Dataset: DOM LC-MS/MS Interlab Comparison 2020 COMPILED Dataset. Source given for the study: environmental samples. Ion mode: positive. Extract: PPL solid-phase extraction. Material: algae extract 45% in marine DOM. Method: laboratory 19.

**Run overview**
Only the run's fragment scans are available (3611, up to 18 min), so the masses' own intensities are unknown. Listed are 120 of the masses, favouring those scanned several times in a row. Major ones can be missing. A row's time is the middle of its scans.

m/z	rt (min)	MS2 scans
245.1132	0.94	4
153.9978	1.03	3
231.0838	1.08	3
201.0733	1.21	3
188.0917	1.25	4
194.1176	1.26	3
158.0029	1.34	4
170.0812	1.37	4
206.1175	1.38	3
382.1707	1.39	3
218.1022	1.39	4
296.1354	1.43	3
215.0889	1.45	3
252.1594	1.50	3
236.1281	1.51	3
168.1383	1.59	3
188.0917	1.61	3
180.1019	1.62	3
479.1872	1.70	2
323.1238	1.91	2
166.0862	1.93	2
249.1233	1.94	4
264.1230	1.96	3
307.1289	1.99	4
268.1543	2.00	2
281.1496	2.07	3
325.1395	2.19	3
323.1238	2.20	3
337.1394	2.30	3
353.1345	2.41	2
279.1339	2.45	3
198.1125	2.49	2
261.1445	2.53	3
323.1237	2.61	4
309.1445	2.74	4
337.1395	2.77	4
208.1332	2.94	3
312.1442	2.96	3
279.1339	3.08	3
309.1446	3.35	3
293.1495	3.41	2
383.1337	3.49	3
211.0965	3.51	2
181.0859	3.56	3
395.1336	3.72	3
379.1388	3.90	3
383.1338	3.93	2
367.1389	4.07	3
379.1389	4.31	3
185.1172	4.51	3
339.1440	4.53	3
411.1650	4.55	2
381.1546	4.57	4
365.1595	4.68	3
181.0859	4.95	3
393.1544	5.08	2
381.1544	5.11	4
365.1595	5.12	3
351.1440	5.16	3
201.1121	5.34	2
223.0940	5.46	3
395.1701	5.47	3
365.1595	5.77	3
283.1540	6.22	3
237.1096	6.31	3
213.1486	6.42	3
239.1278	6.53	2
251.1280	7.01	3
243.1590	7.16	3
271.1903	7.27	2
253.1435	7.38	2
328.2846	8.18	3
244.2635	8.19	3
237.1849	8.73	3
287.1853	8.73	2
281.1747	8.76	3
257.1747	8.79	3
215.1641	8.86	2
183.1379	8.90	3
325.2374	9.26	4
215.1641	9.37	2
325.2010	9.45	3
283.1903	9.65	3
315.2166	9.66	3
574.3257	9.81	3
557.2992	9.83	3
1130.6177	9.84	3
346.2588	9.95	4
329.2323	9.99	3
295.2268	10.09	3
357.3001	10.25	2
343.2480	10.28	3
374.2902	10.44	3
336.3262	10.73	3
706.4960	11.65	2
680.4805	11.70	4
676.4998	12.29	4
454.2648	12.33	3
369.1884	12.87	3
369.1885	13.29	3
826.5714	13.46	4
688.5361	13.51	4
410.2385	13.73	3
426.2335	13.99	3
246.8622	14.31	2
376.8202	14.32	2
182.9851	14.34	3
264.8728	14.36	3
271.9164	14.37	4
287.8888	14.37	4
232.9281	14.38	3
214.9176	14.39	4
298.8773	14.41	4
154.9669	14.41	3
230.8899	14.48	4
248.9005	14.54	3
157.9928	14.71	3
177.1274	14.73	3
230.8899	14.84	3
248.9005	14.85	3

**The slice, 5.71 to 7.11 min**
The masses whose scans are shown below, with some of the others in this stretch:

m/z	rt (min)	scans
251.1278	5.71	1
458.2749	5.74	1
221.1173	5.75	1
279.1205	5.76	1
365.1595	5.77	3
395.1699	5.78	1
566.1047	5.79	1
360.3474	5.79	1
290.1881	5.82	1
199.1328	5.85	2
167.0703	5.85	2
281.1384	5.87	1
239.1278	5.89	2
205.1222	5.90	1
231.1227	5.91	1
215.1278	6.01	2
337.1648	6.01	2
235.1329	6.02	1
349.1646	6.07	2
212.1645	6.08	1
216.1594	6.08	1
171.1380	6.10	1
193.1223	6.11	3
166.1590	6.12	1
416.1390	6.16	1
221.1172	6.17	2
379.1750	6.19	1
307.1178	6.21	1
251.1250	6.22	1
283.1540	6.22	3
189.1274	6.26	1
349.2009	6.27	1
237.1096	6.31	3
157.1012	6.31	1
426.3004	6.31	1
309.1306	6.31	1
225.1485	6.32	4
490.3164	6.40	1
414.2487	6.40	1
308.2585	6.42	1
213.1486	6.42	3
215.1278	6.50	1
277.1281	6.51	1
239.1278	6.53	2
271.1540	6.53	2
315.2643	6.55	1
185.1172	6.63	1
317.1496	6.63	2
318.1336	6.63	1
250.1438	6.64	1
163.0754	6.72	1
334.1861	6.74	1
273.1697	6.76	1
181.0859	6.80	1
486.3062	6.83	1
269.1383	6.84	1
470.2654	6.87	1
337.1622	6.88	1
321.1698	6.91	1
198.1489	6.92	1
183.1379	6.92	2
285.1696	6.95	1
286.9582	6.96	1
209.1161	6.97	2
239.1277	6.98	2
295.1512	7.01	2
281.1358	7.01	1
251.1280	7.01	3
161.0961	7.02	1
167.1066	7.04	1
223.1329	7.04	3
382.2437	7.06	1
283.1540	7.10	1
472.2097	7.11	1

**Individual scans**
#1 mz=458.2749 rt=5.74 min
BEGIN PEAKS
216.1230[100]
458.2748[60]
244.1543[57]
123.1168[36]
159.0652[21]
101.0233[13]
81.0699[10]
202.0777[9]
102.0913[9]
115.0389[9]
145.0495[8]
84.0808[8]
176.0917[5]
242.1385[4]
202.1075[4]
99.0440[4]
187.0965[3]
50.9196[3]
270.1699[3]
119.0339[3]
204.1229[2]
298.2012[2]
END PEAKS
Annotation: Tentatively CCCOC(=O)CCC(=O)OC1CC(C)(C)N(CCOC(=O)CCC(=O)OC)C(C)(C)C1 (C23H39NO8, [M+H]+). Likely class: Carboxylic acids and derivatives.
Assigned peaks: 81.0699 C6H9+; 84.0808 C5H10N+; 101.0233 C4H5O3+; 102.0913 C5H12NO+; 115.0389 C5H7O3+; 145.0495 C6H9O4+; 159.0652 C7H11O4+; 176.0917 C7H14NO4+; 202.1075 C9H16NO4+; 216.1230 C10H18NO4+; 242.1385 C12H20NO4+; 244.1543 C12H22NO4+; 458.2748 C23H40NO8+ (precursor)
Possible structures for C23H39NO8 [M+H]+ (probability): CCCOC(=O)CCC(=O)OC1CC(C)(C)N(CCOC(=O)CCC(=O)OC)C(C)(C)C1 (0.64); none of these (0.36)

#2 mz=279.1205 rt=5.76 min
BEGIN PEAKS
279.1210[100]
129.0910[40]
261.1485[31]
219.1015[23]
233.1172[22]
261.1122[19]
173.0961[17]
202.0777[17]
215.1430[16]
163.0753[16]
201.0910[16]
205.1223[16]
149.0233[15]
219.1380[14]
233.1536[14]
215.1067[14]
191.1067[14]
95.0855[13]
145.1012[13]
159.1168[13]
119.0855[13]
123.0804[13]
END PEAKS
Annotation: Ion formula C13H20NaO5+; adduct and structure open. This ion alone may not settle the call.
Assigned peaks: 95.0855 C7H11+ (loss of C6H9NaO5); 119.0855 C9H11+ (loss of C4H9NaO5); 129.0910 C7H13O2+ (loss of C6H7NaO3); 145.1012 C11H13+; 149.0233 C8H5O3+; 159.1168 C12H15+; 163.0753 C10H11O2+; 173.0961 C12H13O+; 191.1067 C12H15O2+; 201.0910 C13H13O2+; 205.1223 C13H17O2+; 219.1015 C13H15O3+; 279.1210 C13H20NaO5+ (precursor)

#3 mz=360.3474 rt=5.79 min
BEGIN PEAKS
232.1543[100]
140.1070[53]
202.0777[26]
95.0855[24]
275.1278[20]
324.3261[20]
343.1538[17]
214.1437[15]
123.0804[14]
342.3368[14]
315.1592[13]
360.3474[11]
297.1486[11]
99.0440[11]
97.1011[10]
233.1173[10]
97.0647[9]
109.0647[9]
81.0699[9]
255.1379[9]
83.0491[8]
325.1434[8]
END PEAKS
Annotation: Ion formula C21H46NO3+; adduct and structure open. This scan alone may not settle the call.

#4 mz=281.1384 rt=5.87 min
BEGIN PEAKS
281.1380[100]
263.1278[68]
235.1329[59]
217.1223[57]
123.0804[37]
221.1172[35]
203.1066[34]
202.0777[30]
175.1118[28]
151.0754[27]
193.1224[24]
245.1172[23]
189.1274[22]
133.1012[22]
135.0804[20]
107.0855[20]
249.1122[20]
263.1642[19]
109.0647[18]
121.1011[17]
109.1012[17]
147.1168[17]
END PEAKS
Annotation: Level 3: related to the [M+H]+ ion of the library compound, CC(C(=O)O)=C1CCC2(C)CCC(=O)C(C)C2C1=O, with +O (+15.9949 Da). Likely C15H20O5, observed as [M+H]+. The formula is firmer than the structure.
Assigned peaks: 107.0855 C8H11+ (loss of C7H10O5); 109.0647 C7H9O+ (loss of C8H12O4); 133.1012 C10H13+ (loss of C5H8O5); 135.0804 C9H11O+ (loss of C6H10O4); 147.1168 C11H15+ (loss of C4H6O5); 151.0754 C9H11O2+ (loss of C6H10O3); 175.1118 C12H15O+ (loss of C3H6O4); 189.1274 C13H17O+ (loss of C2H4O4); 193.1224 C12H17O2+ (loss of C3H4O3); 217.1223 C14H17O2+ (loss of CH2O2 + H2O); 221.1172 C13H17O3+ (loss of C2H4O2); 235.1329 C14H19O3+ (loss of CH2O2); 245.1172 C15H17O3+ (loss of 2 H2O); 263.1278 C15H19O4+ (loss of H2O); 281.1380 C15H21O5+ (precursor)

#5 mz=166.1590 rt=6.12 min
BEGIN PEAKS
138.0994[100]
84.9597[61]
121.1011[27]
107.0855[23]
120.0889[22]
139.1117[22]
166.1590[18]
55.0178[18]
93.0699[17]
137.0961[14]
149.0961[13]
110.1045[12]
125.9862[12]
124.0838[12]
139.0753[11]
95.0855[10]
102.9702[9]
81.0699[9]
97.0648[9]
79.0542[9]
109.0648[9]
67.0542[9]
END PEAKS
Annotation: Tentative composition C11H20N+. Possibly formed in the source. Some main peaks are unassigned, so the spectrum may be mixed.

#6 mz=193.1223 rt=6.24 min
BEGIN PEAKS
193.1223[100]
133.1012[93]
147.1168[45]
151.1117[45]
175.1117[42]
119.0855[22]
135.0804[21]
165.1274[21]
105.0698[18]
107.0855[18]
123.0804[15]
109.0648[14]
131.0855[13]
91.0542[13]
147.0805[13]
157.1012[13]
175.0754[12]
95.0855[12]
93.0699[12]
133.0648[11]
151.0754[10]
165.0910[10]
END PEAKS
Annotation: Likely Jasmonic acid, CCC=CCC1C(=O)CCC1CC(=O)O (C12H18O3, [M+H-H2O]+).
Assigned peaks: 91.0542 C7H7+ (loss of C5H10O2); 93.0699 C7H9+ (loss of C5H8O2); 95.0855 C7H11+ (loss of C5H6O2); 105.0698 C8H9+ (loss of C4H8O2); 107.0855 C8H11+ (loss of C4H6O2); 109.0648 C7H9O+ (loss of C5H8O); 119.0855 C9H11+ (loss of C3H6O2); 131.0855 C10H11+ (loss of C2H6O2); 133.0648 C9H9O+ (loss of C3H8O); 133.1012 C10H13+ (loss of C2H4O2); 135.0804 C9H11O+ (loss of C3H6O); 147.0805 C10H11O+ (loss of C2H6O); 147.1168 C11H15+ (loss of CH2O2); 151.0754 C9H11O2+ (loss of C3H6); 151.1117 C10H15O+ (loss of C2H2O); 157.1012 C12H13+ (loss of 2 H2O); 165.0910 C10H13O2+ (loss of C2H4); 165.1274 C11H17O+ (loss of CO); 175.1117 C12H15O+ (loss of H2O); 193.1223 C12H17O2+ (precursor)
Possible structures for C12H18O3 [M+H-H2O]+ (probability): Jasmonic acid, CCC=CCC1C(=O)CCC1CC(=O)O (0.73); none of these (0.27)

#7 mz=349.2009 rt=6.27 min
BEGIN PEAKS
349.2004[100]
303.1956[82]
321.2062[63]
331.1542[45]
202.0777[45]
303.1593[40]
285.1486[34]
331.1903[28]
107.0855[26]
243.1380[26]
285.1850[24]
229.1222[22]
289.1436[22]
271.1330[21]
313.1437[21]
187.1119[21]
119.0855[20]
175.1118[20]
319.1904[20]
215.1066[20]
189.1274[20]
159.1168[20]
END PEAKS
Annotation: Ion C20H29O5+, likely [M+H]+ of C20H28O5; structure open.
Assigned peaks: 107.0855 C8H11+; 119.0855 C9H11+; 159.1168 C12H15+ (loss of C8H14O5); 175.1118 C12H15O+ (loss of C8H14O4); 187.1119 C13H15O+ (loss of C7H14O4); 189.1274 C13H17O+ (loss of C7H12O4); 215.1066 C14H15O2+ (loss of C6H14O3); 229.1222 C15H17O2+ (loss of C5H12O3); 243.1380 C16H19O2+ (loss of C4H10O3); 271.1330 C17H19O3+; 285.1486 C18H21O3+; 285.1850 C19H25O2+ (loss of CH2O2 + H2O); 289.1436 C17H21O4+ (loss of C3H8O); 303.1593 C18H23O4+ (loss of C2H6O); 303.1956 C19H27O3+ (loss of CH2O2); 319.1904 C19H27O4+ (loss of CH2O); 321.2062 C19H29O4+ (loss of CO); 331.1903 C20H27O4+ (loss of H2O); 349.2004 C20H29O5+ (precursor)

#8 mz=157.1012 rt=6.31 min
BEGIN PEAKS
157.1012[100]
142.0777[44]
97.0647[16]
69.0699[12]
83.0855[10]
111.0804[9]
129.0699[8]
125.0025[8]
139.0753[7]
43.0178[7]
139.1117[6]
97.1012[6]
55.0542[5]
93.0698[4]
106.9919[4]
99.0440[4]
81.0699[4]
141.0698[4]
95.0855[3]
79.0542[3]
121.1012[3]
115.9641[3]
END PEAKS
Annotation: Ion formula C12H13+; adduct and structure open.
Assigned peaks: 55.0542 C4H7+ (loss of C8H6); 69.0699 C5H9+ (loss of C7H4); 79.0542 C6H7+ (loss of C6H6); 81.0699 C6H9+ (loss of C6H4); 93.0698 C7H9+ (loss of C5H4); 129.0699 C10H9+ (loss of C2H4); 141.0698 C11H9+ (loss of CH4); 142.0777 C11H10+•; 157.1012 C12H13+ (precursor)

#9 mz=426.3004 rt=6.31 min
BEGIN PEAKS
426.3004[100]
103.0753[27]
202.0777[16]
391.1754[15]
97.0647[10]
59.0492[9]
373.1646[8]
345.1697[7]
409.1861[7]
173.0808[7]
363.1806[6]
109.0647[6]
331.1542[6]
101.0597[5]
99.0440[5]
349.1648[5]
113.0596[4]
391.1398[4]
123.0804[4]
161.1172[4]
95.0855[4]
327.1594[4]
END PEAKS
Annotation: Tentative composition C27H40NO3+.
Assigned peaks: 59.0492 C3H7O+; 95.0855 C7H11+; 97.0647 C6H9O+; 99.0440 C5H7O2+; 101.0597 C5H9O2+; 103.0753 C5H11O2+; 109.0647 C7H9O+; 113.0596 C6H9O2+; 161.1172 C8H17O3+; 426.3004 C27H40NO3+ (precursor)

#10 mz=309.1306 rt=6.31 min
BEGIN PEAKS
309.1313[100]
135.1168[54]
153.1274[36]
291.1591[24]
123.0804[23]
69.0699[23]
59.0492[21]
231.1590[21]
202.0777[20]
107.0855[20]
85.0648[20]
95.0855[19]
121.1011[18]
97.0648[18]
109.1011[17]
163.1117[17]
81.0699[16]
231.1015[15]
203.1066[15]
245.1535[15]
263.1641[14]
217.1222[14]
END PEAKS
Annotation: Ion formula C14H22NaO6+; adduct and structure open. This ion alone may not settle the call.
Assigned peaks: 59.0492 C3H7O+; 69.0699 C5H9+; 81.0699 C6H9+; 85.0648 C5H9O+; 95.0855 C7H11+; 97.0648 C6H9O+; 107.0855 C8H11+; 109.1011 C8H13+; 135.1168 C10H15+ (loss of C4H7NaO6); 153.1274 C10H17O+ (loss of C4H5NaO5); 163.1117 C11H15O+ (loss of C3H7NaO5); 203.1066 C13H15O2+; 217.1222 C14H17O2+; 231.1015 C14H15O3+; 309.1313 C14H22NaO6+ (precursor)

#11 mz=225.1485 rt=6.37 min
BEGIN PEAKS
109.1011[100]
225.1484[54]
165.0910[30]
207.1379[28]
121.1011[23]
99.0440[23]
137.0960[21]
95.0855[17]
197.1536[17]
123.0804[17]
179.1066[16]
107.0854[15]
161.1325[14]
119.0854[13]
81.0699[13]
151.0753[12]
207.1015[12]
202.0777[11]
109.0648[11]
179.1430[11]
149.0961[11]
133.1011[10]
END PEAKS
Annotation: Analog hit: 3-[4-methyl-1-(2-methylpropanoyl)-3-oxocyclohexyl]butanoic acid | CC(C)C(=O)C1(C(C)CC(=O)O)CCC(C)C(=O)C1 | [M+H-H2O]+ | delta -26.0157 | -C2H2. That gives C13H21O3+. The link is tentative.
Assigned peaks: 81.0699 C6H9+ (loss of C7H12O3); 95.0855 C7H11+ (loss of C6H10O3); 99.0440 C5H7O2+ (loss of C8H14O); 107.0854 C8H11+ (loss of C5H10O3); 109.0648 C7H9O+ (loss of C6H12O2); 109.1011 C8H13+ (loss of C5H8O3); 119.0854 C9H11+ (loss of C4H10O3); 133.1011 C10H13+ (loss of C3H8O3); 149.0961 C10H13O+ (loss of C3H8O2); 151.0753 C9H11O2+ (loss of C4H10O); 161.1325 C12H17+ (loss of CH2O2 + H2O); 165.0910 C10H13O2+ (loss of C3H8O); 179.1066 C11H15O2+ (loss of C2H6O); 179.1430 C12H19O+ (loss of CH2O2); 197.1536 C12H21O2+ (loss of CO); 207.1379 C13H19O2+ (loss of H2O); 225.1484 C13H21O3+ (precursor)

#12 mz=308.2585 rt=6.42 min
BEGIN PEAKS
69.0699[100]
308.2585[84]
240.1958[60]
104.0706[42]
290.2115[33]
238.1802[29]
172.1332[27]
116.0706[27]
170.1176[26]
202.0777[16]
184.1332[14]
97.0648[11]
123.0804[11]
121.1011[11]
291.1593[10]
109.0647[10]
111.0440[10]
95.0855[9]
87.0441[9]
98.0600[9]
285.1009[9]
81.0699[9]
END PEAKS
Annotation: Ion formula C19H34NO2+; adduct and structure open.
Assigned peaks: 69.0699 C5H9+; 81.0699 C6H9+; 87.0441 C4H7O2+; 95.0855 C7H11+; 97.0648 C6H9O+; 98.0600 C5H8NO+; 104.0706 C4H10NO2+; 109.0647 C7H9O+ (loss of C12H25NO); 111.0440 C6H7O2+ (loss of C13H27N); 116.0706 C5H10NO2+ (loss of C14H24); 170.1176 C9H16NO2+ (loss of C10H18); 172.1332 C9H18NO2+ (loss of C10H16); 184.1332 C10H18NO2+ (loss of C9H16); 238.1802 C14H24NO2+ (loss of C5H10); 240.1958 C14H26NO2+ (loss of C5H8); 308.2585 C19H34NO2+ (precursor)

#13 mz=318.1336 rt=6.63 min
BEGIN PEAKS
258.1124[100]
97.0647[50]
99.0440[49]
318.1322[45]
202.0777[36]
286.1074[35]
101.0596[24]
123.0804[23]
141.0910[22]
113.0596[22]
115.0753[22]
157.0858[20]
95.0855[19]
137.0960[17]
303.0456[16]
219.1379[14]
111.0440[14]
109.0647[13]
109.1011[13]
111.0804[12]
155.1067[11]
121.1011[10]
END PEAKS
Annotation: Ion C17H20NO5+, likely [M+H]+ of C17H19NO5; structure open.
Assigned peaks: 95.0855 C7H11+; 97.0647 C6H9O+; 99.0440 C5H7O2+; 101.0596 C5H9O2+; 109.0647 C7H9O+; 109.1011 C8H13+; 111.0440 C6H7O2+; 111.0804 C7H11O+; 113.0596 C6H9O2+; 115.0753 C6H11O2+; 141.0910 C8H13O2+ (loss of C9H7NO3); 155.1067 C9H15O2+ (loss of C8H5NO3); 157.0858 C8H13O3+ (loss of C9H7NO2); 219.1379 C14H19O2+ (loss of C3HNO3); 258.1124 C15H16NO3+ (loss of C2H4O2); 286.1074 C16H16NO4+ (loss of CH4O); 318.1322 C17H20NO5+ (precursor)

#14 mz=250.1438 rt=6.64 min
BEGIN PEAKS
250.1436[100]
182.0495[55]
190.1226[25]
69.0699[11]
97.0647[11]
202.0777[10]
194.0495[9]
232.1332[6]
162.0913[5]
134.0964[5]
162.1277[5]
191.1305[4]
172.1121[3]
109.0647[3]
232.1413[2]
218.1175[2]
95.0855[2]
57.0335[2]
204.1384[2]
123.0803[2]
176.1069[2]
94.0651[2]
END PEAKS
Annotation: Ion formula C14H20NO3+; adduct and structure open.

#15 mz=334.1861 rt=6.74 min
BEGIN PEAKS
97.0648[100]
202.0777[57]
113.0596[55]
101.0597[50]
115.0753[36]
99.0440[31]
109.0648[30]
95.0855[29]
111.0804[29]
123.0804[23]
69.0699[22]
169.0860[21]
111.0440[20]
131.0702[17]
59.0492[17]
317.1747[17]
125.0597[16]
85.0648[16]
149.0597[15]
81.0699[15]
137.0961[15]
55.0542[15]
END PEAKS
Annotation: Ion C15H28NO7+, likely [M+NH4]+ of C15H24O7; structure open.
Assigned peaks: 55.0542 C4H7+; 59.0492 C3H7O+; 69.0699 C5H9+; 81.0699 C6H9+; 85.0648 C5H9O+; 95.0855 C7H11+; 97.0648 C6H9O+; 99.0440 C5H7O2+; 101.0597 C5H9O2+; 109.0648 C7H9O+; 111.0440 C6H7O2+; 111.0804 C7H11O+; 113.0596 C6H9O2+; 115.0753 C6H11O2+; 125.0597 C7H9O2+; 131.0702 C6H11O3+; 149.0597 C9H9O2+; 169.0860 C9H13O3+ (loss of C6H15NO4)

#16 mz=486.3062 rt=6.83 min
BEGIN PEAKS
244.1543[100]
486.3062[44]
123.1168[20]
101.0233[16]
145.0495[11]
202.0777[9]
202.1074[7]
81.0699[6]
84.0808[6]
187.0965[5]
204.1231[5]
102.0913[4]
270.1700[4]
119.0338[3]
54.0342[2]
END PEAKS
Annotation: Tentative composition C25H44NO8+.
Assigned peaks: 81.0699 C6H9+; 84.0808 C5H10N+; 101.0233 C4H5O3+; 145.0495 C6H9O4+; 187.0965 C9H15O4+; 202.1074 C9H16NO4+; 204.1231 C9H18NO4+; 244.1543 C12H22NO4+; 486.3062 C25H44NO8+ (precursor)
Possible structures for C25H43NO8 [M+H]+ (probability): CC(C)OC(=O)CCC(=O)OCCN1C(C)(C)CC(OC(=O)CCC(=O)OC(C)C)CC1(C)C (in silico) (0.11); none of these (0.89)

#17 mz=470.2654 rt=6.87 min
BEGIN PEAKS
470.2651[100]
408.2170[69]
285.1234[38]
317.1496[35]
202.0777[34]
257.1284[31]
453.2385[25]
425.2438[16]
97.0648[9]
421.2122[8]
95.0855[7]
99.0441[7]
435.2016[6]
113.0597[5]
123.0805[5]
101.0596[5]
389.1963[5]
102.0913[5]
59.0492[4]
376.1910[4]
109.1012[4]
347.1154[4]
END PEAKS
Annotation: Ion formula C26H36N3O5+; adduct and structure open. This scan alone may not settle the call.
Assigned peaks: 59.0492 C3H7O+; 95.0855 C7H11+; 97.0648 C6H9O+; 99.0441 C5H7O2+; 101.0596 C5H9O2+; 102.0913 C5H12NO+; 109.1012 C8H13+; 113.0597 C6H9O2+; 257.1284 C15H17N2O2+; 285.1234 C16H17N2O3+ (loss of C10H19NO2); 317.1496 C17H21N2O4+ (loss of C9H15NO); 376.1910 C24H26NO3+; 408.2170 C25H30NO4+ (loss of CH6N2O); 421.2122 C25H29N2O4+; 425.2438 C25H33N2O4+ (loss of CH3NO); 453.2385 C26H33N2O5+ (loss of NH3); 470.2651 C26H36N3O5+ (precursor)

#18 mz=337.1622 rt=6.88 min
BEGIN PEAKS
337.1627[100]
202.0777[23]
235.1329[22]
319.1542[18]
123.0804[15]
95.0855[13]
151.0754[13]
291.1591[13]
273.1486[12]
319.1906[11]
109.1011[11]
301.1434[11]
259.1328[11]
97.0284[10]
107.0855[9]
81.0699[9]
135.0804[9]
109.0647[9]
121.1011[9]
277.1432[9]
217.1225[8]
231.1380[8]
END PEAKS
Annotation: Probably not a sample metabolite as such: calcium adduct ion, CaC13H31NO4S+.

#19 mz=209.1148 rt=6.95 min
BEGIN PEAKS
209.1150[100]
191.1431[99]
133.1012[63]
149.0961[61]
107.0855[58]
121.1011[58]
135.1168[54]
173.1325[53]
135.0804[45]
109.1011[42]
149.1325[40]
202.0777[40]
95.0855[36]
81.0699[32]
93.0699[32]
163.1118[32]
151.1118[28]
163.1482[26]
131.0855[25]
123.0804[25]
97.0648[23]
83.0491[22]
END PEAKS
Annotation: Ion C10H18NaO3+, likely [M+Na]+ of C10H18O3; structure open.
Assigned peaks: 81.0699 C6H9+ (loss of C4H9NaO3); 83.0491 C5H7O+ (loss of C5H11NaO2); 93.0699 C7H9+; 95.0855 C7H11+ (loss of C3H7NaO3); 97.0648 C6H9O+ (loss of C4H9NaO2); 107.0855 C8H11+; 109.1011 C8H13+ (loss of C2H5NaO3); 131.0855 C10H11+; 133.1012 C10H13+; 135.0804 C9H11O+; 135.1168 C10H15+; 149.0961 C10H13O+; 151.1118 C10H15O+; 209.1150 C10H18NaO3+ (precursor)

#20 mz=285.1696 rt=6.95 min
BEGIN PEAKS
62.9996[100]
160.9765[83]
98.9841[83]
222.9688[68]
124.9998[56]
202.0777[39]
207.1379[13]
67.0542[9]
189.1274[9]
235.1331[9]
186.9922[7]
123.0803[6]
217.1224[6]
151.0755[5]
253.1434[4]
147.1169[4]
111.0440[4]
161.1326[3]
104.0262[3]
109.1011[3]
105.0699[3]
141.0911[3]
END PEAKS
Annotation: Probably not a sample metabolite as such: calcium adduct ion, CaC10H28N3O2Na+.

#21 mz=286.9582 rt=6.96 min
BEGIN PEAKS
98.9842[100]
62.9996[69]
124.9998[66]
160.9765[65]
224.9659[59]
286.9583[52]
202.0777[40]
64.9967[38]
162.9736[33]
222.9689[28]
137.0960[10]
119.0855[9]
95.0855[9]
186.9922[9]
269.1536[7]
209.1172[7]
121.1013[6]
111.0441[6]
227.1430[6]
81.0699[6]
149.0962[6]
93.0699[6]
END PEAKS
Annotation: Tentatively Tris(2-chloroethyl) phosphate, O=P(OCCCl)(OCCCl)OCCCl (C6H12Cl3O4P, [M+H]+). The selected precursor is its M+2 isotope peak.

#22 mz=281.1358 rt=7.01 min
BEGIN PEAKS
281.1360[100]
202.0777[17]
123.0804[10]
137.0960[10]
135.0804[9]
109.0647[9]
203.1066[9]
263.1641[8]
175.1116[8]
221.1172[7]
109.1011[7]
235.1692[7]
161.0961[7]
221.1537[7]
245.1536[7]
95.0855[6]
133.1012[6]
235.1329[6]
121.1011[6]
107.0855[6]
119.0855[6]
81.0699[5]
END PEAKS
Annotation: Ion formula C13H22NaO5+; adduct and structure open. This ion alone may not settle the call.
Assigned peaks: 81.0699 C6H9+; 95.0855 C7H11+ (loss of C6H11NaO5); 107.0855 C8H11+ (loss of C5H11NaO5); 109.0647 C7H9O+ (loss of C6H13NaO4); 109.1011 C8H13+ (loss of C5H9NaO5); 119.0855 C9H11+; 133.1012 C10H13+; 135.0804 C9H11O+; 161.0961 C11H13O+; 175.1116 C12H15O+; 203.1066 C13H15O2+; 221.1172 C13H17O3+; 281.1360 C13H22NaO5+ (precursor)

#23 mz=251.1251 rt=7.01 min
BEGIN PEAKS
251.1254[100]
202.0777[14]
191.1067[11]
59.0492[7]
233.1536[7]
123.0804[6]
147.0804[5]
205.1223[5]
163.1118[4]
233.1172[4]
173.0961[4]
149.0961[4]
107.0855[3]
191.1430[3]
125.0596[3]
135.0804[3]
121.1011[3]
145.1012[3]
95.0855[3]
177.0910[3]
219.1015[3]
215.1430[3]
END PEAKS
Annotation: Ion C12H20NaO4+, likely [M+Na]+ of C12H20O4; structure open.
Assigned peaks: 59.0492 C3H7O+ (loss of C9H13NaO3); 95.0855 C7H11+ (loss of C5H9NaO4); 107.0855 C8H11+ (loss of C4H9NaO4); 125.0596 C7H9O2+ (loss of C5H11NaO2); 135.0804 C9H11O+; 145.1012 C11H13+; 147.0804 C10H11O+; 149.0961 C10H13O+; 163.1118 C11H15O+; 173.0961 C12H13O+; 177.0910 C11H13O2+; 191.1067 C12H15O2+; 251.1254 C12H20NaO4+ (precursor)

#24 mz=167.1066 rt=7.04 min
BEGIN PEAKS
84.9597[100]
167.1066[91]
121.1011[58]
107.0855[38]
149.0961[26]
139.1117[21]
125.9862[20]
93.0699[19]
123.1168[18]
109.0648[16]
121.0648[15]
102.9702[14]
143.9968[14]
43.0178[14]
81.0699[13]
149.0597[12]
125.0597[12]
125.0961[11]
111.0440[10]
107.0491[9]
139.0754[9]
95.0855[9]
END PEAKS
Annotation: Ion formula C10H15O2+; adduct and structure open.
Assigned peaks: 43.0178 C2H3O+ (loss of C8H12O); 81.0699 C6H9+ (loss of C4H6O2); 93.0699 C7H9+ (loss of C3H6O2); 95.0855 C7H11+ (loss of C3H4O2); 107.0491 C7H7O+ (loss of C3H8O); 107.0855 C8H11+ (loss of C2H4O2); 109.0648 C7H9O+ (loss of C3H6O); 111.0440 C6H7O2+ (loss of C4H8); 121.0648 C8H9O+ (loss of C2H6O); 125.0597 C7H9O2+ (loss of C3H6); 125.0961 C8H13O+ (loss of C2H2O); 139.0754 C8H11O2+ (loss of C2H4); 139.1117 C9H15O+ (loss of CO); 149.0961 C10H13O+ (loss of H2O); 167.1066 C10H15O2+ (precursor)

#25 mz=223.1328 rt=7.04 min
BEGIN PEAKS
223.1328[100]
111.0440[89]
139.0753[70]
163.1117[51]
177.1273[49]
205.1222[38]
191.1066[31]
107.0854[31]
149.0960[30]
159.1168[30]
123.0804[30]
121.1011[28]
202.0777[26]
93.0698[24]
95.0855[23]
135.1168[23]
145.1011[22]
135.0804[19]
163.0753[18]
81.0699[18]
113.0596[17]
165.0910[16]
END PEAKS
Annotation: Ion formula C13H19O3+; adduct and structure open. This scan alone may not settle the call.
Assigned peaks: 81.0699 C6H9+ (loss of C7H10O3); 93.0698 C7H9+ (loss of C6H10O3); 95.0855 C7H11+ (loss of C6H8O3); 107.0854 C8H11+ (loss of C5H8O3); 111.0440 C6H7O2+ (loss of C7H12O); 113.0596 C6H9O2+ (loss of C7H10O); 135.0804 C9H11O+ (loss of C4H8O2); 135.1168 C10H15+ (loss of C3H4O3); 139.0753 C8H11O2+ (loss of C5H8O); 145.1011 C11H13+ (loss of C2H6O3); 149.0960 C10H13O+ (loss of C3H6O2); 159.1168 C12H15+ (loss of CH2O2 + H2O); 163.0753 C10H11O2+ (loss of C3H8O); 163.1117 C11H15O+ (loss of C2H4O2); 165.0910 C10H13O2+ (loss of C3H6O); 177.1273 C12H17O+ (loss of CH2O2); 191.1066 C12H15O2+ (loss of CH4O); 205.1222 C13H17O2+ (loss of H2O); 223.1328 C13H19O3+ (precursor)

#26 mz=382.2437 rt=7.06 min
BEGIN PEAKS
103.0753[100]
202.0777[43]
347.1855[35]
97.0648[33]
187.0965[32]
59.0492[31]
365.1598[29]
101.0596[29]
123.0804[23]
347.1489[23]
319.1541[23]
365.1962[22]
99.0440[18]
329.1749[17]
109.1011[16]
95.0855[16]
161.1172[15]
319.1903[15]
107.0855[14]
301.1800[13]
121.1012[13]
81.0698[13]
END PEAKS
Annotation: Ion C17H36NO8+, likely [M+NH4]+ of C17H32O8; structure open. This scan alone may not settle the call.
Assigned peaks: 59.0492 C3H7O+; 81.0698 C6H9+; 95.0855 C7H11+; 97.0648 C6H9O+; 99.0440 C5H7O2+; 101.0596 C5H9O2+; 103.0753 C5H11O2+; 107.0855 C8H11+; 109.1011 C8H13+; 161.1172 C8H17O3+; 187.0965 C9H15O4+

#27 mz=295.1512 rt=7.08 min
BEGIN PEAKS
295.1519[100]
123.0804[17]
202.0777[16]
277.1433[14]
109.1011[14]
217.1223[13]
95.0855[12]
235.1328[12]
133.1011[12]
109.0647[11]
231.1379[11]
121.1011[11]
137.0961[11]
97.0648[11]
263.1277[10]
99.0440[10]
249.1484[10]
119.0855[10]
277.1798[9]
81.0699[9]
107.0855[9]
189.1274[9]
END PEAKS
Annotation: Tentative composition C14H24NaO5+. This scan alone may not settle the call.
Assigned peaks: 81.0699 C6H9+; 95.0855 C7H11+; 97.0648 C6H9O+ (loss of C8H15NaO4); 99.0440 C5H7O2+ (loss of C9H17NaO3); 107.0855 C8H11+ (loss of C6H13NaO5); 109.0647 C7H9O+ (loss of C7H15NaO4); 109.1011 C8H13+ (loss of C6H11NaO5); 119.0855 C9H11+; 133.1011 C10H13+; 189.1274 C13H17O+; 217.1223 C14H17O2+; 235.1328 C14H19O3+; 295.1519 C14H24NaO5+ (precursor)

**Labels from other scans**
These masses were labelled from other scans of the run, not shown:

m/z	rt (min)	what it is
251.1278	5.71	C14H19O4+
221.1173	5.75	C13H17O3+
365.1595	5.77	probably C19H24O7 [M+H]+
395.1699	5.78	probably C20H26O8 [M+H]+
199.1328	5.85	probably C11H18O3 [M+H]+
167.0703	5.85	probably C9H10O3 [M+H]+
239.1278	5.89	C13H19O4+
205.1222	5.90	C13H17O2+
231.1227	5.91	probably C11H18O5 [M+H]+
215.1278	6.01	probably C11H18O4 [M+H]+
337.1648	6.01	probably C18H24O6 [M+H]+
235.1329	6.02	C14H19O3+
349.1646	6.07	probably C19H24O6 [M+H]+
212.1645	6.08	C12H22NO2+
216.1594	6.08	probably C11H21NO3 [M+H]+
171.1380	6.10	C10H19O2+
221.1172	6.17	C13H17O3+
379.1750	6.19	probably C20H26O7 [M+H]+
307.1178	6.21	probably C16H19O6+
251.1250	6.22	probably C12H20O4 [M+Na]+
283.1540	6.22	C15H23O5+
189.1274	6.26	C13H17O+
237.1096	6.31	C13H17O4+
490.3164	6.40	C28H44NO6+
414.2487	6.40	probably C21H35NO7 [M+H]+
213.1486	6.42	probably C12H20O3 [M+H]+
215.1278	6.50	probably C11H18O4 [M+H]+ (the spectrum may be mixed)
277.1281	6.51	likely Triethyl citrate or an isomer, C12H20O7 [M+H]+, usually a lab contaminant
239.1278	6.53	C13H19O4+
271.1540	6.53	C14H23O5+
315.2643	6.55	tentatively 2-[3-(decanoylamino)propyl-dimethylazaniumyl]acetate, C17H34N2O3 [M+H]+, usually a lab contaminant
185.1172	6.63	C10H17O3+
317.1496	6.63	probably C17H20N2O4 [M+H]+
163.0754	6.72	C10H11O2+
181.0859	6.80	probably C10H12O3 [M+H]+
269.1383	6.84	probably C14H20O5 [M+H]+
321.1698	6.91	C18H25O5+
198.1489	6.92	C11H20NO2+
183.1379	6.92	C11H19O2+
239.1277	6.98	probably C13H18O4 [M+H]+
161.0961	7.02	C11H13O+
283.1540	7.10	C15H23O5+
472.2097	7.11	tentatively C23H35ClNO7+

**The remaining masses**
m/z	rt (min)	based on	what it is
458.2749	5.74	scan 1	tentatively CCCOC(=O)CCC(=O)OC1CC(C)(C)N(CCOC(=O)CCC(=O)OC)C(C)(C)C1, C23H39NO8 [M+H]+, usually a lab contaminant
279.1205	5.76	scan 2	probably C13H20NaO5+
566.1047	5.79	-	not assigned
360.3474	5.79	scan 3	probably C21H46NO3+
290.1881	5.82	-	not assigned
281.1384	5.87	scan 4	probably C15H20O5 [M+H]+
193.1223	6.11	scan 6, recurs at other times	likely Jasmonic acid, C12H18O3 [M+H-H2O]+ (perhaps background, or a peak's tail)
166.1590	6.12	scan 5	tentatively C11H20N+ (the spectrum may be mixed)
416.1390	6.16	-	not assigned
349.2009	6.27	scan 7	probably C20H28O5 [M+H]+
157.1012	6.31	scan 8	C12H13+
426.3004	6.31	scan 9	tentatively C27H40NO3+
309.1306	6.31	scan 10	probably C14H22NaO6+
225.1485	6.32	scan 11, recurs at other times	C13H21O3+ (perhaps background, or a peak's tail)
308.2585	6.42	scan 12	C19H34NO2+
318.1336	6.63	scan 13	probably C17H19NO5 [M+H]+
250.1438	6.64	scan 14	probably C14H20NO3+
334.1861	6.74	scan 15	probably C15H24O7 [M+NH4]+
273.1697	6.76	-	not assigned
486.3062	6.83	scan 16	tentatively C25H44NO8+
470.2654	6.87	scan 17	probably C26H36N3O5+
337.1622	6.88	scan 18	probably a calcium adduct ion
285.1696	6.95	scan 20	probably a calcium adduct ion
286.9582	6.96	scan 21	perhaps an isotope peak of C6H13Cl3O4P+
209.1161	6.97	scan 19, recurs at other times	probably C10H18O3 [M+Na]+ (perhaps background, or a peak's tail)
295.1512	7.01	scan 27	tentatively C14H24NaO5+
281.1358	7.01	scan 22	probably C13H22NaO5+
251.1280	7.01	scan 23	probably C12H20O4 [M+Na]+
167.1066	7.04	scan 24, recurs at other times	C10H15O2+ (perhaps background, or a peak's tail)
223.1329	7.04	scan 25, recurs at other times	probably C13H19O3+ (perhaps background, or a peak's tail)
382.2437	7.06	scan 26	probably C17H32O8 [M+NH4]+